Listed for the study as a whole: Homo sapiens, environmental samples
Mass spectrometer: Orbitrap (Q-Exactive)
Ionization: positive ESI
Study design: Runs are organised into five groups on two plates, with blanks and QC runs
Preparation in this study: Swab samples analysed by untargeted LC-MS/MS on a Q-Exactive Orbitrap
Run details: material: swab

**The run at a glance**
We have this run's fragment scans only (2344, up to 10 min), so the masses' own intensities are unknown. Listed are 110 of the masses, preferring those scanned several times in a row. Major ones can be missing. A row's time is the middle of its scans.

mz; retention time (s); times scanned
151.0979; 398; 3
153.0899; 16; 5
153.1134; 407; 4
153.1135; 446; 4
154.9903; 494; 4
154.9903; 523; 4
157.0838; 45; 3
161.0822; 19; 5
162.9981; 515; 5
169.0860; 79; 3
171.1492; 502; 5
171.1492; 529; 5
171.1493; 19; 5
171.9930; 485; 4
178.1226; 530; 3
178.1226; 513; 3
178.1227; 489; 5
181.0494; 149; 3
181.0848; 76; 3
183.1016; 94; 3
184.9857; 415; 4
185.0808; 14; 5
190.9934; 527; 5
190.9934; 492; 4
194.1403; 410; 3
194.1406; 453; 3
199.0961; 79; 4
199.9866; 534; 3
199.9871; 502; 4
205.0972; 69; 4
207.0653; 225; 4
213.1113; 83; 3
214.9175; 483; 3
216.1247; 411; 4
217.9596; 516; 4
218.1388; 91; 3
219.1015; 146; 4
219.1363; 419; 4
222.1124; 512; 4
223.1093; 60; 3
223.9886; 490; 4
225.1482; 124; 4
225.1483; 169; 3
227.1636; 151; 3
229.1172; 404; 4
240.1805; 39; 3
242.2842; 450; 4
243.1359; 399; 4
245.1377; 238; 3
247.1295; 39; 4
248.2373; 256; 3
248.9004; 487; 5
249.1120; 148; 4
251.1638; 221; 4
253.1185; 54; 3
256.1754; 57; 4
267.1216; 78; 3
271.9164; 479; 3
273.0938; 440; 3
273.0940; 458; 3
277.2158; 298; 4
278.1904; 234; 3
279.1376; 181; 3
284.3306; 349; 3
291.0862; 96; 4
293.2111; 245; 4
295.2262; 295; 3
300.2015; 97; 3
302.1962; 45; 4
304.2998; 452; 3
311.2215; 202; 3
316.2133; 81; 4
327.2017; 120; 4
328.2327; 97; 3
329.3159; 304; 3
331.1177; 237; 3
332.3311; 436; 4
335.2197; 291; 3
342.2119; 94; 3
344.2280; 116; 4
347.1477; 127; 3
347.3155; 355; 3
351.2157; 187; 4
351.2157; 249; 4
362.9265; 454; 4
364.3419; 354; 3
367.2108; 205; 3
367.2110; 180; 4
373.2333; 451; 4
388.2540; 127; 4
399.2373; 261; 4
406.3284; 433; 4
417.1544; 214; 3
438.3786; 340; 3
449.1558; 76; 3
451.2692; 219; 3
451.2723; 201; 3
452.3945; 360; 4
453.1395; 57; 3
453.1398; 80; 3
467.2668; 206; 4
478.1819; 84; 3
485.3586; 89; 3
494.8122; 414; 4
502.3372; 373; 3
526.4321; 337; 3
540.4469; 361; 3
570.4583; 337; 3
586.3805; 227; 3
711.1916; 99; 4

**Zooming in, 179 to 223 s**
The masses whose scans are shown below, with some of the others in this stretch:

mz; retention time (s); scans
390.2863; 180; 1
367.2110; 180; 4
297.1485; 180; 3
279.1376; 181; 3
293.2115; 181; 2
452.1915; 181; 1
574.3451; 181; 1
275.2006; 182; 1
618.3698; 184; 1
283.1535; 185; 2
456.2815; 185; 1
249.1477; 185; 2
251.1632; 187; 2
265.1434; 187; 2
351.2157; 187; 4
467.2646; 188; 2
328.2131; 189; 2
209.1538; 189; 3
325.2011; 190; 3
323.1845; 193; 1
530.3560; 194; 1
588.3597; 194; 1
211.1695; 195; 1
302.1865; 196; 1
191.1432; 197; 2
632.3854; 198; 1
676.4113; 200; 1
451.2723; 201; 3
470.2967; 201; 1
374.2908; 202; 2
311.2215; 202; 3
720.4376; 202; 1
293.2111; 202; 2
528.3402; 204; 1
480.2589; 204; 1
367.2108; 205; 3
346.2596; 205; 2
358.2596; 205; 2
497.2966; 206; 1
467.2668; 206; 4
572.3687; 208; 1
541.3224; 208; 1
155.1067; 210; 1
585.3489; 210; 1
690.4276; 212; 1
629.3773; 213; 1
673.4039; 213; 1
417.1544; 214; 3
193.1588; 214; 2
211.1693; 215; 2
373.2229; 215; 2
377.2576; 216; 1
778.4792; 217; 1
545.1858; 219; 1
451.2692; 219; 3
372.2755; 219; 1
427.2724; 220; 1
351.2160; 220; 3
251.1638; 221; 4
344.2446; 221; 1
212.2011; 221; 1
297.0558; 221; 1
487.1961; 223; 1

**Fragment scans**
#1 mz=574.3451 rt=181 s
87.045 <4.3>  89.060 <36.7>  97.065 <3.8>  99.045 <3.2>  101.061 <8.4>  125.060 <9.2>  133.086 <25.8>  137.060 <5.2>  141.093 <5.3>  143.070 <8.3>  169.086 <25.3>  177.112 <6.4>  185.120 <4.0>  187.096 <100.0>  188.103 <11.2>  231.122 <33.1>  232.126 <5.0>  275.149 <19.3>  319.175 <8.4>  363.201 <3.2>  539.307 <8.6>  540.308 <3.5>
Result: Likely formula C25H48O13 ([M+NH4]+, ion C25H52NO13+). Confidence 0.95.
Annotated peaks: m/z 539.307 C25H47O12+ loss of H2O + NH3; m/z 275.149 C13H23O6+; m/z 231.122 C11H19O5+; m/z 187.096 C9H15O4+; m/z 177.112 C8H17O4+; m/z 169.086 C9H13O3+; m/z 143.070 C7H11O3+; m/z 137.060 C8H9O2+; m/z 133.086 C6H13O3+; m/z 125.060 C7H9O2+; m/z 89.060 C4H9O2+
Ranked candidates for C25H48O13 [M+NH4]+: 0.19 O=C(O)CCCCCC(=O)OCCOCCOCCOCCOCCOCCOCCOCCOCCO (in silico); 0.81 not listed

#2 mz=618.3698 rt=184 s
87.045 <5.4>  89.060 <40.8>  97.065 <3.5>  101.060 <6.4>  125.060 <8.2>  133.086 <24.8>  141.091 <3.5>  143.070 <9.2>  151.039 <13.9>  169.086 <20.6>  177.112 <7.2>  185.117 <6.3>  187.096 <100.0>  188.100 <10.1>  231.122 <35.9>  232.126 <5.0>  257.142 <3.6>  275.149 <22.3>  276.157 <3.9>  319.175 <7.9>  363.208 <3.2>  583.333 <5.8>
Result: Likely formula C27H52O14 ([M+NH4]+, ion C27H56NO14+). Confidence 0.94.
Annotated peaks: m/z 583.333 C27H51O13+ loss of H2O + NH3; m/z 319.175 C15H27O7+; m/z 275.149 C13H23O6+; m/z 231.122 C11H19O5+; m/z 187.096 C9H15O4+; m/z 185.117 C10H17O3+; m/z 177.112 C8H17O4+; m/z 169.086 C9H13O3+; m/z 151.039 C8H7O3+; m/z 143.070 C7H11O3+; m/z 133.086 C6H13O3+; m/z 125.060 C7H9O2+; m/z 101.060 C5H9O2+; m/z 89.060 C4H9O2+; m/z 87.045 C4H7O2+
Ranked candidates for C27H52O14 [M+NH4]+: 0.16 O=C(O)CCCCCC(=O)OCCOCCOCCOCCOCCOCCOCCOCCOCCOCCO (in silico); 0.84 not listed

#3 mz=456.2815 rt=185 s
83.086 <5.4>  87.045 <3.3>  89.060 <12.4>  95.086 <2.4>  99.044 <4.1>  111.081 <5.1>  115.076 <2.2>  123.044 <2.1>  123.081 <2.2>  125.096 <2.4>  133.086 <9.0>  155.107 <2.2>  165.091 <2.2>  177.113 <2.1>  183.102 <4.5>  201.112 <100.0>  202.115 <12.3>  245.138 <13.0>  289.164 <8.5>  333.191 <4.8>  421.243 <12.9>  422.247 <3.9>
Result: Likely formula C20H38O10 ([M+NH4]+, ion C20H42NO10+). Confidence 0.95.
Annotated peaks: m/z 421.243 C20H37O9+ loss of H2O + NH3; m/z 245.138 C12H21O5+; m/z 201.112 C10H17O4+; m/z 183.102 C10H15O3+; m/z 133.086 C6H13O3+; m/z 111.081 C7H11O+; m/z 99.044 C5H7O2+; m/z 89.060 C4H9O2+; m/z 83.086 C6H11+
Ranked candidates for C20H38O10 [M+NH4]+: 0.18 O=C(O)CCCCCCC(=O)OCCOCCOCCOCCOCCOCCO (in silico); 0.82 not listed

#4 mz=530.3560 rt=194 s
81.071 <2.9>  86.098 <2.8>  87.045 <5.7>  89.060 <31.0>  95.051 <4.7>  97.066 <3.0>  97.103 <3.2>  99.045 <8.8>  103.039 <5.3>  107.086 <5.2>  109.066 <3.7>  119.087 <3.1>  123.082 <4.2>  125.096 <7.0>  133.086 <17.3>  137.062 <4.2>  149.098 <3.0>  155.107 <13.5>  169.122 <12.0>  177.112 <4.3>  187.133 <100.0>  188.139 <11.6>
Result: Likely formula C24H48O11 ([M+NH4]+, ion C24H52NO11+). Confidence 0.94. Likely class: Fatty Acyls.
Annotated peaks: m/z 187.133 C10H19O3+; m/z 177.112 C8H17O4+; m/z 169.122 C10H17O2+; m/z 155.107 C9H15O2+; m/z 133.086 C6H13O3+; m/z 125.096 C8H13O+; m/z 107.086 C8H11+; m/z 103.039 C4H7O3+; m/z 99.045 C5H7O2+; m/z 89.060 C4H9O2+
Ranked candidates for C24H48O11 [M+NH4]+: 0.20 O=C(CCCCCCCO)OCCOCCOCCOCCOCCOCCOCCOCCO (in silico); 0.80 not listed

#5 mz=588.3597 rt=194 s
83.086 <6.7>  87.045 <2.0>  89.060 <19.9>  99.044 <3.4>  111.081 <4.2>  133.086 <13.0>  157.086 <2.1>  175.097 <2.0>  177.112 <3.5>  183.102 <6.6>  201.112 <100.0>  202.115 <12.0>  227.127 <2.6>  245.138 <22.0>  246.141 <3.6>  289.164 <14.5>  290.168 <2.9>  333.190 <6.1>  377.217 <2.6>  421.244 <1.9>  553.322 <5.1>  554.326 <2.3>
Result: Likely formula C26H50O13 ([M+NH4]+, ion C26H54NO13+). Confidence 0.99.
Annotated peaks: m/z 553.322 C26H49O12+ loss of H2O + NH3; m/z 289.164 C14H25O6+; m/z 245.138 C12H21O5+; m/z 201.112 C10H17O4+; m/z 183.102 C10H15O3+; m/z 133.086 C6H13O3+; m/z 111.081 C7H11O+; m/z 89.060 C4H9O2+; m/z 83.086 C6H11+
Ranked candidates for C26H50O13 [M+NH4]+: 0.19 O=C(CCCCCCC(=O)OCCOCCOCCOCCOCCO)OCCOCCOCCOCCO (in silico); 0.81 not listed

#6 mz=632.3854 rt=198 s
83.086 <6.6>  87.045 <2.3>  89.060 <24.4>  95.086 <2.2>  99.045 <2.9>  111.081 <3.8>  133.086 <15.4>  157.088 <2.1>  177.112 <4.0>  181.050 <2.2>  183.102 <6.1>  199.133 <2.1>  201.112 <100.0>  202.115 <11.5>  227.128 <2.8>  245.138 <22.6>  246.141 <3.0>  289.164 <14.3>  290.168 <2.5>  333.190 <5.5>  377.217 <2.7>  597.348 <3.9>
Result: Likely formula C28H54O14 ([M+NH4]+, ion C28H58NO14+). Confidence 0.99.
Annotated peaks: m/z 333.190 C16H29O7+; m/z 289.164 C14H25O6+; m/z 245.138 C12H21O5+; m/z 201.112 C10H17O4+; m/z 183.102 C10H15O3+; m/z 177.112 C8H17O4+; m/z 133.086 C6H13O3+; m/z 89.060 C4H9O2+; m/z 83.086 C6H11+
Ranked candidates for C28H54O14 [M+NH4]+: 0.13 O=C(CCCCCCC(=O)OCCOCCOCCOCCOCCO)OCCOCCOCCOCCOCCO (in silico); 0.06 O=C(O)CCCCCCC(=O)OCCOCCOCCOCCOCCOCCOCCOCCOCCOCCO (in silico); 0.81 not listed

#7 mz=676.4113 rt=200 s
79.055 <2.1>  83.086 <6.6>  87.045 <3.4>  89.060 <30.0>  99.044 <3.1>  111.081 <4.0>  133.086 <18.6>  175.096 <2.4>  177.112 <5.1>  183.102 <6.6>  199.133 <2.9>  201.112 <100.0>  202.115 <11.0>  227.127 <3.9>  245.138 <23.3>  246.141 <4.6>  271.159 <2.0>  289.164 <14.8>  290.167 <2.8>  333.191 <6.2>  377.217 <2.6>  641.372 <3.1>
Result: Likely formula C30H58O15 ([M+NH4]+, ion C30H62NO15+). Confidence 0.91.
Annotated peaks: m/z 333.191 C16H29O7+; m/z 289.164 C14H25O6+; m/z 245.138 C12H21O5+; m/z 201.112 C10H17O4+; m/z 183.102 C10H15O3+; m/z 177.112 C8H17O4+; m/z 133.086 C6H13O3+; m/z 111.081 C7H11O+; m/z 89.060 C4H9O2+; m/z 83.086 C6H11+
Ranked candidates for C30H58O15 [M+NH4]+: 0.07 O=C(O)CCCCCCC(=O)OCCOCCOCCOCCOCCOCCOCCOCCOCCOCCOCCO (in silico); 0.04 O=C(CCCCCCC(=O)OCCOCCOCCOCCOCCOCCO)OCCOCCOCCOCCOCCO (in silico); 0.89 not listed

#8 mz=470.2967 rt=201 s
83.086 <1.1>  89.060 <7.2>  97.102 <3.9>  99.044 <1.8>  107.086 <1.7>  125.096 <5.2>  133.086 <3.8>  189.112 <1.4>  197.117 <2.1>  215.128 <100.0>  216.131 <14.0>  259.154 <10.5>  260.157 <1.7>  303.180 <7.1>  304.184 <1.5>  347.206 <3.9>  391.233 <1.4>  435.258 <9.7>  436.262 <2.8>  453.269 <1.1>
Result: Likely formula C21H40O10 ([M+NH4]+, ion C21H44NO10+). Confidence 0.96.
Annotated peaks: m/z 435.258 C21H39O9+ loss of H2O + NH3; m/z 215.128 C11H19O4+; m/z 125.096 C8H13O+; m/z 89.060 C4H9O2+
Ranked candidates for C21H40O10 [M+NH4]+: 0.21 O=C(O)CCCCCCCC(=O)OCCOCCOCCOCCOCCOCCO (in silico); 0.79 not listed

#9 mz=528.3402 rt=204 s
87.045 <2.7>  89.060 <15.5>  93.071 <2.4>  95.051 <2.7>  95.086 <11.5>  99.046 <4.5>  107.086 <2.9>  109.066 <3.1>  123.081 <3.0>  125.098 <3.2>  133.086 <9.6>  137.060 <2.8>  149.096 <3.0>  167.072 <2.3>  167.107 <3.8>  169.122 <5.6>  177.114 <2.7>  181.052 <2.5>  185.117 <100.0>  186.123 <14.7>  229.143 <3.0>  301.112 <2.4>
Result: Likely formula C24H46O11 ([M+NH4]+, ion C24H50NO11+). Confidence 0.94.
Annotated peaks: m/z 185.117 C10H17O3+; m/z 169.122 C10H17O2+; m/z 133.086 C6H13O3+; m/z 95.086 C7H11+; m/z 89.060 C4H9O2+

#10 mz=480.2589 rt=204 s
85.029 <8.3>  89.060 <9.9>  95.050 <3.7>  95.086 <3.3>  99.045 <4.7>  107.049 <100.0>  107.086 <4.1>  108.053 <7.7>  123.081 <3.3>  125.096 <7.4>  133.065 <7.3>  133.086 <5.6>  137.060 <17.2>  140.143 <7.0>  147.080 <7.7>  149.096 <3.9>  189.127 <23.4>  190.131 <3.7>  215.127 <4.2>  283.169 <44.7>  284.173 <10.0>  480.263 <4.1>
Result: Ion formula C25H38NO8+; adduct and structure open. Confidence 1.00.
Annotated peaks: m/z 480.263 C25H38NO8+ (precursor); m/z 283.169 C19H23O2+; m/z 215.127 C11H19O4+; m/z 189.127 C13H17O+; m/z 147.080 C10H11O+; m/z 137.060 C8H9O2+; m/z 133.086 C6H13O3+; m/z 133.065 C9H9O+; m/z 125.096 C8H13O+; m/z 107.086 C8H11+; m/z 107.049 C7H7O+; m/z 99.045 C5H7O2+; m/z 89.060 C4H9O2+; m/z 85.029 C4H5O2+

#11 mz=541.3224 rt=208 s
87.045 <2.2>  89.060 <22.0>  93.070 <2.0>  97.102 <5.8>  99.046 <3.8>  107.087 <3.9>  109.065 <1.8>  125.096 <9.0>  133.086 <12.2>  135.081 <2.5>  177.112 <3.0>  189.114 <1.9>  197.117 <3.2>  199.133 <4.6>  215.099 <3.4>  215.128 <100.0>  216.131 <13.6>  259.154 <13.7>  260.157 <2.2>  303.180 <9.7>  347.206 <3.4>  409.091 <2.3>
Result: Likely formula C25H48O12 ([M+H]+, ion C25H49O12+). Confidence 0.95.
Annotated peaks: m/z 303.180 C15H27O6+; m/z 259.154 C13H23O5+; m/z 215.128 C11H19O4+; m/z 199.133 C11H19O3+; m/z 133.086 C6H13O3+; m/z 125.096 C8H13O+; m/z 97.102 C7H13+; m/z 89.060 C4H9O2+
Ranked candidates for C25H48O12 [M+H]+: 0.09 O=C(CCCCCCCC(=O)OCCOCCOCCOCCO)OCCOCCOCCOCCO (in silico); 0.07 O=C(O)CCCCCCCC(=O)OCCOCCOCCOCCOCCOCCOCCOCCO (in silico); 0.84 not listed

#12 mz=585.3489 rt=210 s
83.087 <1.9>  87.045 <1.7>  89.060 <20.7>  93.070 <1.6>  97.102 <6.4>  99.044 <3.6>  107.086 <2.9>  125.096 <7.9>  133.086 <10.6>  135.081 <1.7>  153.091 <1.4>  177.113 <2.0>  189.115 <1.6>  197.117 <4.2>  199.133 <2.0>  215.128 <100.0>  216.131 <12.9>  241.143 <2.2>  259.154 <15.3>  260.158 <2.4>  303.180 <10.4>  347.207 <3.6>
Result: Likely formula C27H52O13 ([M+H]+, ion C27H53O13+). Confidence 0.94.
Annotated peaks: m/z 303.180 C15H27O6+; m/z 259.154 C13H23O5+; m/z 215.128 C11H19O4+; m/z 197.117 C11H17O3+; m/z 133.086 C6H13O3+; m/z 125.096 C8H13O+; m/z 97.102 C7H13+; m/z 89.060 C4H9O2+
Ranked candidates for C27H52O13 [M+H]+: 0.09 O=C(O)CCCCCCCC(=O)OCCOCCOCCOCCOCCOCCOCCOCCOCCO (in silico); 0.08 O=C(CCCCCCCC(=O)OCCOCCOCCOCCOCCO)OCCOCCOCCOCCO (in silico); 0.83 not listed

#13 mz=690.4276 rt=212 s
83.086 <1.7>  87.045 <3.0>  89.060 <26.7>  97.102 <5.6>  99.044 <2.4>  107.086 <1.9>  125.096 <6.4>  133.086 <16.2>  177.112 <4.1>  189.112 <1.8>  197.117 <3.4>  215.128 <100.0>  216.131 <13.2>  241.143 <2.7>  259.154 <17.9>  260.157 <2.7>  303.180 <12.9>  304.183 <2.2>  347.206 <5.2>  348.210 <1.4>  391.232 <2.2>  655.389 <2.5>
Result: Likely formula C31H60O15 ([M+NH4]+, ion C31H64NO15+). Confidence 0.97.
Annotated peaks: m/z 347.206 C17H31O7+; m/z 303.180 C15H27O6+; m/z 259.154 C13H23O5+; m/z 215.128 C11H19O4+; m/z 177.112 C8H17O4+; m/z 133.086 C6H13O3+; m/z 125.096 C8H13O+; m/z 97.102 C7H13+; m/z 89.060 C4H9O2+
Ranked candidates for C31H60O15 [M+NH4]+: 0.20 O=C(O)CCCCCCCC(=O)OCCOCCOCCOCCOCCOCCOCCOCCOCCOCCOCCO (in silico); 0.80 not listed

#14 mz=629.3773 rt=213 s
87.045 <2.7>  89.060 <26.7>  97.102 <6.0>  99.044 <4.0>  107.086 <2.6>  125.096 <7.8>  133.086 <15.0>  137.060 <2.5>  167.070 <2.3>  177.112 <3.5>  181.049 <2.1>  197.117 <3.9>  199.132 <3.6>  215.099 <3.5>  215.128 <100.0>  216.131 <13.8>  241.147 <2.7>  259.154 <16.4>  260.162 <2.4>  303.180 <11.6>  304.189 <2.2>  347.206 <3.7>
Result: Likely formula C29H56O14 ([M+H]+, ion C29H57O14+). Confidence 0.93.
Annotated peaks: m/z 303.180 C15H27O6+; m/z 259.154 C13H23O5+; m/z 215.128 C11H19O4+; m/z 133.086 C6H13O3+; m/z 125.096 C8H13O+; m/z 99.044 C5H7O2+; m/z 97.102 C7H13+; m/z 89.060 C4H9O2+
Ranked candidates for C29H56O14 [M+H]+: 0.14 O=C(O)CCCCCCCC(=O)OCCOCCOCCOCCOCCOCCOCCOCCOCCOCCO (in silico); 0.03 O=C(CCCCCCCC(=O)OCCOCCOCCOCCOCCO)OCCOCCOCCOCCOCCO (in silico); 0.03 O=C(CCCCCCCC(=O)OCCOCCOCCOCCOCCOCCO)OCCOCCOCCOCCO (in silico); 0.80 not listed

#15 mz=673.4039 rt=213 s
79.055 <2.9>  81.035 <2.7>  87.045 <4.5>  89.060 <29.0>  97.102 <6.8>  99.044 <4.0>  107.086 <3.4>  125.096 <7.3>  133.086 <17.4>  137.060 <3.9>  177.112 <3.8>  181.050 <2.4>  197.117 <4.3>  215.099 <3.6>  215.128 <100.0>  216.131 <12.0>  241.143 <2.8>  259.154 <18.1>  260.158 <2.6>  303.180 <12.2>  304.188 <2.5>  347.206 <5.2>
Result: Ion formula C31H61O15+; adduct and structure open. Confidence 0.97.
Annotated peaks: m/z 347.206 C17H31O7+; m/z 303.180 C15H27O6+; m/z 259.154 C13H23O5+; m/z 215.128 C11H19O4+; m/z 197.117 C11H17O3+; m/z 133.086 C6H13O3+; m/z 125.096 C8H13O+; m/z 99.044 C5H7O2+; m/z 97.102 C7H13+; m/z 89.060 C4H9O2+; m/z 87.045 C4H7O2+

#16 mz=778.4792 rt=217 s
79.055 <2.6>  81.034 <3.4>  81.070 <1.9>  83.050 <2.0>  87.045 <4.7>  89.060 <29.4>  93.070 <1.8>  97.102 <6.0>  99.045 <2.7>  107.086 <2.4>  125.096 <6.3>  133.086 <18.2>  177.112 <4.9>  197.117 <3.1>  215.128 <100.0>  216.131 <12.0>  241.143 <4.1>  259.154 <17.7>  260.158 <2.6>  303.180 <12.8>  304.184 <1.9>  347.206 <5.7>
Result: Likely formula C35H68O17 ([M+NH4]+, ion C35H72NO17+). Confidence 0.97.
Annotated peaks: m/z 347.206 C17H31O7+; m/z 303.180 C15H27O6+; m/z 259.154 C13H23O5+; m/z 241.143 C13H21O4+; m/z 215.128 C11H19O4+; m/z 177.112 C8H17O4+; m/z 133.086 C6H13O3+; m/z 125.096 C8H13O+; m/z 97.102 C7H13+; m/z 89.060 C4H9O2+; m/z 87.045 C4H7O2+
Ranked candidates for C35H68O17 [M+NH4]+: 0.22 O=C(O)CCCCCCCC(=O)OCCOCCOCCOCCOCCOCCOCCOCCOCCOCCOCCOCCOCCO (in silico); 0.78 not listed

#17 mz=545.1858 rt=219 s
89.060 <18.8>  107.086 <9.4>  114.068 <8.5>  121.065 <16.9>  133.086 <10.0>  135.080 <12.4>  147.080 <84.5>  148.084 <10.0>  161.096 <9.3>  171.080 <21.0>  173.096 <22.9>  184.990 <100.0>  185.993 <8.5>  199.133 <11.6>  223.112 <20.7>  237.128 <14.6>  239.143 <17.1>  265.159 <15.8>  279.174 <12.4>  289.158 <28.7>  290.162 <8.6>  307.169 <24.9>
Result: [M+H]+ of C28H32O9S. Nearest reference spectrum Prednisolone metasulfobenzoate, CC12C=CC(=O)C=C1CCC1C2C(O)CC2(C)C1CCC2(O)C(=O)COC(=O)c1cccc(S(=O)(=O)O)c1; the fit is partial, so an isomer is as likely.
Annotated peaks: m/z 307.169 C21H23O2+; m/z 289.158 C21H21O+; m/z 279.174 C20H23O+; m/z 265.159 C19H21O+; m/z 239.143 C17H19O+; m/z 237.128 C17H17O+; m/z 223.112 C16H15O+; m/z 184.990 C7H5O4S+; m/z 173.096 C12H13O+; m/z 171.080 C12H11O+; m/z 161.096 C11H13O+; m/z 147.080 C10H11O+; m/z 135.080 C9H11O+; m/z 121.065 C8H9O+; m/z 107.086 C8H11+

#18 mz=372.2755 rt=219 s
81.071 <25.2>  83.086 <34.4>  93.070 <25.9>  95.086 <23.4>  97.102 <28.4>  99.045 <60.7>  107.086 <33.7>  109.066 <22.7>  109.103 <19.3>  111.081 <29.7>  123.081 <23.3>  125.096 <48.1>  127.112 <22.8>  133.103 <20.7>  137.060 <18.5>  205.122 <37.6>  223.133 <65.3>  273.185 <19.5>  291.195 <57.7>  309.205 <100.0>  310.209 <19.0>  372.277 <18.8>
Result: Likely formula C20H34O5 ([M+NH4]+, ion C20H38NO5+). This scan alone may not settle the call. Confidence 0.75.
Annotated peaks: m/z 372.277 C20H38NO5+ (precursor); m/z 309.205 C18H29O4+; m/z 291.195 C18H27O3+; m/z 273.185 C18H25O2+; m/z 137.060 C8H9O2+; m/z 127.112 C8H15O+; m/z 125.096 C8H13O+; m/z 123.081 C8H11O+; m/z 111.081 C7H11O+; m/z 107.086 C8H11+; m/z 99.045 C5H7O2+; m/z 97.102 C7H13+; m/z 95.086 C7H11+; m/z 93.070 C7H9+; m/z 83.086 C6H11+; m/z 81.071 C6H9+

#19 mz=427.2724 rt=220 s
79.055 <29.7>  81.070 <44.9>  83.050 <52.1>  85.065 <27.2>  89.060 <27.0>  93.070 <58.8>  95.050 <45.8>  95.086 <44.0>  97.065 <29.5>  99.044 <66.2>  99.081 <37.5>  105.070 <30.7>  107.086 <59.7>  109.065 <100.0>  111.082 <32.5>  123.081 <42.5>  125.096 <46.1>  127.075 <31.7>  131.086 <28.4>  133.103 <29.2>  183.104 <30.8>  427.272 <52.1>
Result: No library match. No confident formula. By mass alone: 131.086 C10H11+, 127.075 C7H11O2+, 125.096 C8H13O+, 123.081 C8H11O+, 109.065 C7H9O+, 107.086 C8H11+, 105.070 C8H9+, 99.081 C6H11O+, 99.044 C5H7O2+, 97.065 C6H9O+, 95.086 C7H11+, 95.050 C6H7O+, 93.070 C7H9+, 89.060 C4H9O2+, 85.065 C5H9O+, 83.050 C5H7O+, 81.070 C6H9+, 79.055 C6H7+. Often a marker: 89.060 (polyethylene glycol unit); isomers are possible.

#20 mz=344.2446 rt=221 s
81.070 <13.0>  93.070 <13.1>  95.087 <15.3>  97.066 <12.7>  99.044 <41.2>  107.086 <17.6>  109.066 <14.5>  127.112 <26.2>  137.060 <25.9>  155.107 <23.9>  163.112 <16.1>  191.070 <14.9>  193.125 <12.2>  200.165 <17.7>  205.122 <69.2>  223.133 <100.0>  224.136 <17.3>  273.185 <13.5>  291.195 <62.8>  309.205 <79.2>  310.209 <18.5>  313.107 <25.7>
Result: Likely formula C18H30O5 ([M+NH4]+, ion C18H34NO5+). Confidence 0.90.
Annotated peaks: m/z 309.205 C18H29O4+ loss of H2O + NH3; m/z 291.195 C18H27O3+ loss of 2 H2O + NH3; m/z 273.185 C18H25O2+; m/z 200.165 C11H22NO2+; m/z 163.112 C11H15O+; m/z 155.107 C9H15O2+; m/z 137.060 C8H9O2+; m/z 127.112 C8H15O+; m/z 107.086 C8H11+; m/z 99.044 C5H7O2+; m/z 93.070 C7H9+; m/z 81.070 C6H9+

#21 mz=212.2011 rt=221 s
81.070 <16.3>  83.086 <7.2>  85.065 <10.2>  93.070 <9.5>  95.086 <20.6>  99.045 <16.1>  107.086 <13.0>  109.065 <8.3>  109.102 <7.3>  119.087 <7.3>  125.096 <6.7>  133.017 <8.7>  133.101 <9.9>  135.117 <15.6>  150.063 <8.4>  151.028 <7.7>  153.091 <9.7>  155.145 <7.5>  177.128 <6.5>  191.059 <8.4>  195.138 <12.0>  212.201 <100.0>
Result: Ion formula C13H26NO+; adduct and structure open.

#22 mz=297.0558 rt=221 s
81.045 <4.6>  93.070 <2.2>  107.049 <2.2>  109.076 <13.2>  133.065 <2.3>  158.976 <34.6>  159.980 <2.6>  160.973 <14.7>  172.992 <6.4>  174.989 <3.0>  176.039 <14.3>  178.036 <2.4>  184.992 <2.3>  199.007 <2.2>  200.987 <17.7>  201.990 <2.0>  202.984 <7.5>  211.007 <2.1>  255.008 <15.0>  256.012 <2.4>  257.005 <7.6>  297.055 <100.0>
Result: Formula C14H14Cl2N2O, ion [M+H]+. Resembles imazalil (C(C=C)OC(Cn1ccnc1)c1ccc(Cl)cc1Cl) but not peak for peak; possibly an isomer.
Annotated peaks: m/z 297.055 C14H15Cl2N2O+ (precursor); m/z 255.008 C11H9Cl2N2O+ loss of C3H6; m/z 211.007 C11H9Cl2+ loss of C3H6N2O; m/z 200.987 C9H7Cl2O+ loss of C5H8N2; m/z 199.007 C10H9Cl2+ loss of C4H6N2O; m/z 184.992 C9H7Cl2+; m/z 176.039 C11H9Cl+•; m/z 172.992 C8H7Cl2+; m/z 158.976 C7H5Cl2+; m/z 109.076 C6H9N2+; m/z 81.045 C4H5N2+

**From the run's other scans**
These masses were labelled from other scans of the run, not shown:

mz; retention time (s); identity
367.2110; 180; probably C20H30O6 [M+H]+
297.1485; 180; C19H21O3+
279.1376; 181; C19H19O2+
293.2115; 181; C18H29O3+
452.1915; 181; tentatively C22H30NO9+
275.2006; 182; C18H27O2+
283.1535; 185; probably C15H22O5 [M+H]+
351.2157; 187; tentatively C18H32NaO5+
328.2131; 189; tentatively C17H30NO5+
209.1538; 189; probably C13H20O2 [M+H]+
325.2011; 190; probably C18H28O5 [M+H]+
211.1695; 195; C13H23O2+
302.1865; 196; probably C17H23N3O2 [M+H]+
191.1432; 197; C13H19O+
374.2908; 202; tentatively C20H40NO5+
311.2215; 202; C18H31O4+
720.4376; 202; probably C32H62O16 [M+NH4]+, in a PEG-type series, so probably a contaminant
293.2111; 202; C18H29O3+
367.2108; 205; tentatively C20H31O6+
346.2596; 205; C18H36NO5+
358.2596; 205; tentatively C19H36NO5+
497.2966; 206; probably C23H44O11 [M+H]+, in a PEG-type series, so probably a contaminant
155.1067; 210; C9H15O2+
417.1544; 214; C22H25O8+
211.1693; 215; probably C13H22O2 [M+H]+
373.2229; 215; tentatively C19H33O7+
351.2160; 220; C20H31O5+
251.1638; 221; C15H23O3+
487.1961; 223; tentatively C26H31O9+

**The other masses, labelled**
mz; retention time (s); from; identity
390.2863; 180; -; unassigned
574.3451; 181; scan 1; probably C25H48O13 [M+NH4]+
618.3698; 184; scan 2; probably C27H52O14 [M+NH4]+
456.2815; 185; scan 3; probably C20H38O10 [M+NH4]+, in a PEG-type series, so probably a contaminant
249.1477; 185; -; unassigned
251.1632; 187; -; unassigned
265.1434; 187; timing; probably [M+H-H2O]+ of the molecule that gives 283.1535 (C15H22O5)
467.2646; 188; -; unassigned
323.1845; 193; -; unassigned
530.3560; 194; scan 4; probably C24H48O11 [M+NH4]+
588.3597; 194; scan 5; probably C26H50O13 [M+NH4]+, in a PEG-type series, so probably a contaminant
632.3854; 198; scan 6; probably C28H54O14 [M+NH4]+, in a PEG-type series, so probably a contaminant
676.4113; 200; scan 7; probably C30H58O15 [M+NH4]+, in a PEG-type series, so probably a contaminant
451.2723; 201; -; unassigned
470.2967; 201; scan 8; probably C21H40O10 [M+NH4]+, in a PEG-type series, so probably a contaminant
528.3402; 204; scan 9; probably C24H46O11 [M+NH4]+
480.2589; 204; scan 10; C25H38NO8+
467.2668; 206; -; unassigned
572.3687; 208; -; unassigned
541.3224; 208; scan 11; probably C25H48O12 [M+H]+, in a PEG-type series, so probably a contaminant
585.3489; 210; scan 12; probably C27H52O13 [M+H]+, in a PEG-type series, so probably a contaminant
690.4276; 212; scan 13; probably C31H60O15 [M+NH4]+, in a PEG-type series, so probably a contaminant
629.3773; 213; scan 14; probably C29H56O14 [M+H]+, in a PEG-type series, so probably a contaminant
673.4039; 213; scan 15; C31H61O15+, in a PEG-type series, so probably a contaminant
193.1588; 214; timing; probably [M+H-H2O]+ of the molecule that gives 211.1693 (C13H22O2)
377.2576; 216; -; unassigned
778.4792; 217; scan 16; probably C35H68O17 [M+NH4]+, in a PEG-type series, so probably a contaminant
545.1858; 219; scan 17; tentatively Prednisolone metasulfobenzoate or an isomer, C28H32O9S [M+H]+
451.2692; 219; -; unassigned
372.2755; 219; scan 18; probably C20H34O5 [M+NH4]+
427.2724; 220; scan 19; unassigned
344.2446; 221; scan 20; probably C18H30O5 [M+NH4]+
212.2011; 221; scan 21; probably C13H26NO+
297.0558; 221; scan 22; tentatively imazalil or an isomer, C14H14Cl2N2O [M+H]+

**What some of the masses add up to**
- At 185 s, 2 masses probably come from one molecule, C15H22O5: 283.1535 [M+H]+ and 265.1434 [M+H-H2O]+.
- At 215 s, 2 masses probably come from one molecule, C13H22O2: 211.1693 [M+H]+ and 193.1588 [M+H-H2O]+.